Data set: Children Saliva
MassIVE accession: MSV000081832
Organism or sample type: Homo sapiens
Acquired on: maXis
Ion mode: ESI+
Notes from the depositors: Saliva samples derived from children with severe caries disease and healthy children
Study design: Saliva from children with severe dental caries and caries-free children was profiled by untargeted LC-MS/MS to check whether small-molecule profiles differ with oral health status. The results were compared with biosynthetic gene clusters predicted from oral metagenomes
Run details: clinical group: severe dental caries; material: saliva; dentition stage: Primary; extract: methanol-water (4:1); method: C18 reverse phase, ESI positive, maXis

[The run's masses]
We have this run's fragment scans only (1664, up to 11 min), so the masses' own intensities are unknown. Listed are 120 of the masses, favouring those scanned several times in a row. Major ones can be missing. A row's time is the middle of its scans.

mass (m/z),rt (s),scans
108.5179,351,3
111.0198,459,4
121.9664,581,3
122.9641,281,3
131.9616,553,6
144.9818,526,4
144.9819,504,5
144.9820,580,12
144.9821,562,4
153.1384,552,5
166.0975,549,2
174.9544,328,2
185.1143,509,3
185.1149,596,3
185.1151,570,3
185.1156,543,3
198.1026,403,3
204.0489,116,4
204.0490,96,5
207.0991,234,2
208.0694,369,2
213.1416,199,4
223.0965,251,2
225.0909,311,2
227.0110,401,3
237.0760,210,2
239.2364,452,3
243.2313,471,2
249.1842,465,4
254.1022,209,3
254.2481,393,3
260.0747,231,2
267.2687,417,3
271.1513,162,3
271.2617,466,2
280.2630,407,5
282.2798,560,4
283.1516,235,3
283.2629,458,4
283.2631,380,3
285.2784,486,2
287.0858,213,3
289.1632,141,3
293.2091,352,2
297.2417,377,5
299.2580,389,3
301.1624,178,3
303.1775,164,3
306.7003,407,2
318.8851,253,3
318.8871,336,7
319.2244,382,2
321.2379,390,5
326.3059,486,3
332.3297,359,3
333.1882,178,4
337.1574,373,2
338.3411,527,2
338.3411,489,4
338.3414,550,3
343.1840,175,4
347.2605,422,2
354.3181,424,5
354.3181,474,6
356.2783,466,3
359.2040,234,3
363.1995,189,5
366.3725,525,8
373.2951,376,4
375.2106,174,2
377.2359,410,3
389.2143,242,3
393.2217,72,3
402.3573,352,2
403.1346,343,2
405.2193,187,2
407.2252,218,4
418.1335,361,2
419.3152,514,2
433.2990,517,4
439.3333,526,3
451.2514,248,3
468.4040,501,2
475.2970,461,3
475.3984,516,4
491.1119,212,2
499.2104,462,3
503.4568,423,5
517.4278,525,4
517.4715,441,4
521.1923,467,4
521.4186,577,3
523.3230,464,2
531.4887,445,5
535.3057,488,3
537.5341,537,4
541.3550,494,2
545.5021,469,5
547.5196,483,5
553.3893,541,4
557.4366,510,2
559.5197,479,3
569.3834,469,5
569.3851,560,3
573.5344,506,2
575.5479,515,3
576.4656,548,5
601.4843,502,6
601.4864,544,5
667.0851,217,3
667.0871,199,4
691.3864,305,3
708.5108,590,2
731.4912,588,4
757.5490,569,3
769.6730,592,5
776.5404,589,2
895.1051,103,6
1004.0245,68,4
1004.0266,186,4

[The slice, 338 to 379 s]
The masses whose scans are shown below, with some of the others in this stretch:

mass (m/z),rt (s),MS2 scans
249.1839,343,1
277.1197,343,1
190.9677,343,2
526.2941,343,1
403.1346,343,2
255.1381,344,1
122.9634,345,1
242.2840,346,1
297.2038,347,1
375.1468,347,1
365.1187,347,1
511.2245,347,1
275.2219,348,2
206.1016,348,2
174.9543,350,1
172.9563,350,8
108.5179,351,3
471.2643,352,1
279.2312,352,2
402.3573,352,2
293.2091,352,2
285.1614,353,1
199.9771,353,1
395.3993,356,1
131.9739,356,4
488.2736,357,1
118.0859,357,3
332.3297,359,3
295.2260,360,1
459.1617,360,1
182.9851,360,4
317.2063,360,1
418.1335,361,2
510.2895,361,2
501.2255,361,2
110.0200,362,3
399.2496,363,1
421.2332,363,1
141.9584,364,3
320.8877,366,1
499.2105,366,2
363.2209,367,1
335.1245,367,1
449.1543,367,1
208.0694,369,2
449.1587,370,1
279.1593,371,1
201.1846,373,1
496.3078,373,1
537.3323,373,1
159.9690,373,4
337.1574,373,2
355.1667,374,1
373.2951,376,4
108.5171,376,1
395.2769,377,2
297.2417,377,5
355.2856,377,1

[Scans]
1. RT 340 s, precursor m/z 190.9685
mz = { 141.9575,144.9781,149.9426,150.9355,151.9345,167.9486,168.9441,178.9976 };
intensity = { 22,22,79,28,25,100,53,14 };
Reads as inorganic or metal-containing ion. Confidence 0.80.

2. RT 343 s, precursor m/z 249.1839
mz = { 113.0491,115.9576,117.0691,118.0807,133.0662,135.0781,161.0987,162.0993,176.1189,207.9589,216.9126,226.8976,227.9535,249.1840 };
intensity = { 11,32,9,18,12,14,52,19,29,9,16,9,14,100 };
Ion formula C16H25O2+; adduct and structure open. A better scan would help confirm this. Some main peaks are unassigned, so the spectrum may be mixed.

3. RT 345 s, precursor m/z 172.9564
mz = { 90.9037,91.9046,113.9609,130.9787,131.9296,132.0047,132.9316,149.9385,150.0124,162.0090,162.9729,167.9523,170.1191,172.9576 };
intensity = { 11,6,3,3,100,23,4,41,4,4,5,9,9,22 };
Reads as inorganic or metal-containing ion. Confidence 0.80.

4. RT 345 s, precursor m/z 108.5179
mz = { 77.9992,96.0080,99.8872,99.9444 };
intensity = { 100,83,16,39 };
Reads as inorganic or metal-containing ion. A better scan would help confirm this. Confidence 0.77.

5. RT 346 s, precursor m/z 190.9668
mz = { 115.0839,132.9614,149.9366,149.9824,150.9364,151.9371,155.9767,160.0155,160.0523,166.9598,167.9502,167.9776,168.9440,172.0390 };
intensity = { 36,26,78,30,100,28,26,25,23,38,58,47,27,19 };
Reads as inorganic or metal-containing ion. A better scan would help confirm this. Confidence 0.78.

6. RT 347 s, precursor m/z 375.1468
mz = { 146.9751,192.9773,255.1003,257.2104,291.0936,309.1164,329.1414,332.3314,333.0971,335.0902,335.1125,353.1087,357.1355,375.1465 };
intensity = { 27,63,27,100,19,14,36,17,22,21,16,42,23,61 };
Losses from the precursor: H2O to 357.1355, CH2O2 to 329.1414.

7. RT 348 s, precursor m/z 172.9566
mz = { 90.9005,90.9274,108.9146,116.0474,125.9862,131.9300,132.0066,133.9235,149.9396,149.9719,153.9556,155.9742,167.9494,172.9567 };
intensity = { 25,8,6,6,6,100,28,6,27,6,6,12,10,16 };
Reads as inorganic or metal-containing ion. Confidence 0.80.

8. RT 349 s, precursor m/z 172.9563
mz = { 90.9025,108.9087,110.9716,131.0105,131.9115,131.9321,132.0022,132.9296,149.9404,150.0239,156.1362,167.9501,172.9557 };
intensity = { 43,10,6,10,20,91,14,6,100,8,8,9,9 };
Reads as inorganic or metal-containing ion. Confidence 0.80.

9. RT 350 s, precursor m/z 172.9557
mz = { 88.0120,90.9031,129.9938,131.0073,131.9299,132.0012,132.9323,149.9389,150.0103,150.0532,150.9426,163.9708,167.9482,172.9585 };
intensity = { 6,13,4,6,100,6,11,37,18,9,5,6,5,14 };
Reads as inorganic or metal-containing ion. Confidence 0.80.

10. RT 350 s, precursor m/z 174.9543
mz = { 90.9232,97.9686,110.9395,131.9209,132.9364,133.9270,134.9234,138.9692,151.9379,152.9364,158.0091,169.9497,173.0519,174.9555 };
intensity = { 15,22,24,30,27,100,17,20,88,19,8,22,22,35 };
Reads as inorganic or metal-containing ion. A better scan would help confirm this. Confidence 0.71.

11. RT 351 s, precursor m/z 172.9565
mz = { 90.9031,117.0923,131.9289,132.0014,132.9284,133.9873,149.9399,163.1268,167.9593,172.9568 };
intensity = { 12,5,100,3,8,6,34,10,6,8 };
Reads as inorganic or metal-containing ion. Confidence 0.80.

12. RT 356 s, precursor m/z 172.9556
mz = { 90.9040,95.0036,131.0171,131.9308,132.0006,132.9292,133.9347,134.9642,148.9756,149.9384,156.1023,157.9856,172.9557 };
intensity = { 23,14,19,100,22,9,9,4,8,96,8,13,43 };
Reads as inorganic or metal-containing ion. Confidence 0.80.

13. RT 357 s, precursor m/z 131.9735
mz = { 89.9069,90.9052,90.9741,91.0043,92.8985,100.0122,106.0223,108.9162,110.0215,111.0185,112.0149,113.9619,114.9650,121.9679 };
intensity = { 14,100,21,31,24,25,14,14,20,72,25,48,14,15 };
Losses from the precursor: H2O to 113.9619.

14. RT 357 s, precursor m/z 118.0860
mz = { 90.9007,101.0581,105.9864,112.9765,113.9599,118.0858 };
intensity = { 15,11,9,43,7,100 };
Ion formula probably C5H12NO2+.

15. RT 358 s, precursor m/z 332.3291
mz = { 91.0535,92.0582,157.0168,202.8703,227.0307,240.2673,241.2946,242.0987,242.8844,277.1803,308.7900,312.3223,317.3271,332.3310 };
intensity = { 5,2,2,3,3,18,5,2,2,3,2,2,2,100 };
Ion formula C23H42N+; adduct and structure open. A better scan would help confirm this.

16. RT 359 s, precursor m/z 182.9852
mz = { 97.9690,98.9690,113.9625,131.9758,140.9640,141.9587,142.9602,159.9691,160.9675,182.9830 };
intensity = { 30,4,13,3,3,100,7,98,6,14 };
Reads as inorganic or metal-containing ion. Confidence 0.80.

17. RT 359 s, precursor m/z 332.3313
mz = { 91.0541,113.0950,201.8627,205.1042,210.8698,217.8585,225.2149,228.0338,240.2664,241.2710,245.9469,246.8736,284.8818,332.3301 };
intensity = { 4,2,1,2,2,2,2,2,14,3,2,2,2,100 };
Ion formula C23H42N+; adduct and structure open.

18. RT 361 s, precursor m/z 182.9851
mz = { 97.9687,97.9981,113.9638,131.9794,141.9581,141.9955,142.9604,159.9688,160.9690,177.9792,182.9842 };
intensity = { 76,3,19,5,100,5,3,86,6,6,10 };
Reads as inorganic or metal-containing ion. Confidence 0.80.

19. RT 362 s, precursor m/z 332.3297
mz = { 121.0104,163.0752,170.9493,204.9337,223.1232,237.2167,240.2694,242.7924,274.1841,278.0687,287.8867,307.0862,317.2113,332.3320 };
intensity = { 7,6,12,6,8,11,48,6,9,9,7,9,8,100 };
Tentatively Benzyl-dimethyl-tetradecylammonium, CCCCCCCCCCCCCC[N+](C)(C)Cc1ccccc1 or a related isomer (C23H42N, [M]+).

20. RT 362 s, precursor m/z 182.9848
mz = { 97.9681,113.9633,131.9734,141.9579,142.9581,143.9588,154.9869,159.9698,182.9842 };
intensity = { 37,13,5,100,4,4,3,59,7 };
Reads as inorganic or metal-containing ion. Confidence 0.80.

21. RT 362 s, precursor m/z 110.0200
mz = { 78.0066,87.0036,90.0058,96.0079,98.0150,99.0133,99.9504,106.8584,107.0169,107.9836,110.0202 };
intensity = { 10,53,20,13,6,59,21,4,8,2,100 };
Reads as inorganic or metal-containing ion. A better scan would help confirm this. Confidence 0.78.

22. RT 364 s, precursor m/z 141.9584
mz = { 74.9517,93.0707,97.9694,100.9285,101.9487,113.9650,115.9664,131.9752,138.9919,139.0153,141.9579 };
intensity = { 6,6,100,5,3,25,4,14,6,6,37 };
Reads as inorganic or metal-containing ion. Confidence 0.80.

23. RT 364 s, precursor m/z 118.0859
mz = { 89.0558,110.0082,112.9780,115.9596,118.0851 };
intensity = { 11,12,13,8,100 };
Ion formula probably C5H12NO2+. A better scan would help confirm this.

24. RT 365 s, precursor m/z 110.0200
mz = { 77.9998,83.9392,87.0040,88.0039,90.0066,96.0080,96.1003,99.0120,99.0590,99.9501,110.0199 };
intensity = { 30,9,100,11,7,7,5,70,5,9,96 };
Reads as inorganic or metal-containing ion. A better scan would help confirm this. Confidence 0.77.

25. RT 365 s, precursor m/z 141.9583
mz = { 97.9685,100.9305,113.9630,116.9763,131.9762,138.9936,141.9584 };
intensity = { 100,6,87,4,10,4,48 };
Reads as inorganic or metal-containing ion. Confidence 0.80.

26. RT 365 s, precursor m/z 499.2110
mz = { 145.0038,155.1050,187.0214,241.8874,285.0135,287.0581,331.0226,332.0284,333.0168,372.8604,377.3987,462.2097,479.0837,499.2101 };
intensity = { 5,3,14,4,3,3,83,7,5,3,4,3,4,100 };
Tentatively CCCCCCCCCCCCOC(=O)c1c(F)c(F)c(Oc2ccc(O)c(=O)cc2)c(F)c1F or a related isomer (C26H30F4O5, [M+H]+). Confidence 0.69. Likely class: Benzene and substituted derivatives.
Peaks:
  155.1050 C7H14F3+
  187.0214 C5H6F3O4+
  331.0226 C14H7F4O5+
  499.2101 precursor

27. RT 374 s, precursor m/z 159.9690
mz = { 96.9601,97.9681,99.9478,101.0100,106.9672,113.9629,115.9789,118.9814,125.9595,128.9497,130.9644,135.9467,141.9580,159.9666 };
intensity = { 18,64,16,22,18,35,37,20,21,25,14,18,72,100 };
Losses from the precursor: H2O to 141.9580, CO2 to 115.9789, CH2O2 to 113.9629, C2H4O2 to 99.9478.

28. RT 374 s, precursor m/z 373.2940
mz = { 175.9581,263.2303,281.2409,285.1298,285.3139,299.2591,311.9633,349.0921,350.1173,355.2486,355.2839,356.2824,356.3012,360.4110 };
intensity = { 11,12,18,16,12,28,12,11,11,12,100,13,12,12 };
Ion formula probably C21H41O5+.

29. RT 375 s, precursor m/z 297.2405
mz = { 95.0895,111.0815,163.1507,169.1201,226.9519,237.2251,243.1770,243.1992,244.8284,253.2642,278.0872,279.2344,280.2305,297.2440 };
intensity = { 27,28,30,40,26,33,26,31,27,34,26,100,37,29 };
Ion formula C18H33O3+; adduct and structure open. A better scan would help confirm this. Some main peaks are unassigned, so the spectrum may be mixed.

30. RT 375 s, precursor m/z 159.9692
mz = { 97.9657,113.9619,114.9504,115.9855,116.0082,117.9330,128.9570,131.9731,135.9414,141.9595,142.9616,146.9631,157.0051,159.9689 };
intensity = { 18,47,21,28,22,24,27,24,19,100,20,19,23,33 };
Ion formula probably C4H2NO4S+. The call may need more than this one scan.

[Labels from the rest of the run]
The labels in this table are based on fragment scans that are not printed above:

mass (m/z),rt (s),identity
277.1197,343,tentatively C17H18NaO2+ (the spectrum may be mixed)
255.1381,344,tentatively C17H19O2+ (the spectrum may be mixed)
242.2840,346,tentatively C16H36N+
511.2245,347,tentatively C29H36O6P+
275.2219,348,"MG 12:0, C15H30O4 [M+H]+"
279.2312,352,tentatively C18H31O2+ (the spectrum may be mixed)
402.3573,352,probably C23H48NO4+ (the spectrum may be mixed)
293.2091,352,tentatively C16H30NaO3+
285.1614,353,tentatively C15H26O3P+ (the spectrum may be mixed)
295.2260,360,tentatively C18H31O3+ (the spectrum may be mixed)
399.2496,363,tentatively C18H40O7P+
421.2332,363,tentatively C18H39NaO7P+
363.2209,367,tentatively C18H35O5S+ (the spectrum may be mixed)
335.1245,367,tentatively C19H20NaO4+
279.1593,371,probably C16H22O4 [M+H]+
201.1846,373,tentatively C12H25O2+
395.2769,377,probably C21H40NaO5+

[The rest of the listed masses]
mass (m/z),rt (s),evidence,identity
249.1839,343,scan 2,probably C16H25O2+ (the spectrum may be mixed)
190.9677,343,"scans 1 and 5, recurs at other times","probably an inorganic or metal-containing ion (perhaps background, or a peak's tail)"
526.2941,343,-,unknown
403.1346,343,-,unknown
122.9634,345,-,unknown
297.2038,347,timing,probably [M+Na]+ of the molecule that gives 275.2219 (MG 12:0)
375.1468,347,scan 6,unknown
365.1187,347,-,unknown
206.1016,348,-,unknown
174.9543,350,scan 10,probably an inorganic or metal-containing ion
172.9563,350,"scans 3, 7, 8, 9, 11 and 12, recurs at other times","probably an inorganic or metal-containing ion (perhaps background, or a peak's tail)"
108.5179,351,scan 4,probably an inorganic or metal-containing ion
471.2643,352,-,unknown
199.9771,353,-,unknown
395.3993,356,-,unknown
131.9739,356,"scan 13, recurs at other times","unknown (perhaps background, or a peak's tail)"
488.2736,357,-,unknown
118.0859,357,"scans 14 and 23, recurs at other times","tentatively C5H12NO2+ (perhaps background, or a peak's tail)"
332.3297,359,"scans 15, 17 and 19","tentatively Benzyl-dimethyl-tetradecylammonium or an isomer, C23H42N [M]+, usually a lab contaminant"
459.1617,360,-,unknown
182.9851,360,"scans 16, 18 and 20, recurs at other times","probably an inorganic or metal-containing ion (perhaps background, or a peak's tail)"
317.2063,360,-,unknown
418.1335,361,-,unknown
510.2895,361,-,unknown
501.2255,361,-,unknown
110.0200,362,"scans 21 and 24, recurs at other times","probably an inorganic or metal-containing ion (perhaps background, or a peak's tail)"
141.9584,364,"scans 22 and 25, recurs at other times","probably an inorganic or metal-containing ion (perhaps background, or a peak's tail)"
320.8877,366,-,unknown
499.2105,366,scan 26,"tentatively CCCCCCCCCCCCOC(=O)c1c(F)c(F)c(Oc2ccc(O)c(=O)cc2)c(F)c1F or an isomer, C26H30F4O5 [M+H]+"
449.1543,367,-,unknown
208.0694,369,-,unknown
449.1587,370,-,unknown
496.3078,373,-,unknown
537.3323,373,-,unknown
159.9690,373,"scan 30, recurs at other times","tentatively C4H2NO4S+ (perhaps background, or a peak's tail)"
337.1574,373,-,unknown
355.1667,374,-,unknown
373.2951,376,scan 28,tentatively C21H41O5+
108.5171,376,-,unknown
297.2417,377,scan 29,probably C18H33O3+ (the spectrum may be mixed)
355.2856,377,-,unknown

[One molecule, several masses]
- At 348 s, 2 masses probably come from one molecule, MG 12:0 (C15H30O4): 275.2219 [M+H]+ and 297.2038 [M+Na]+.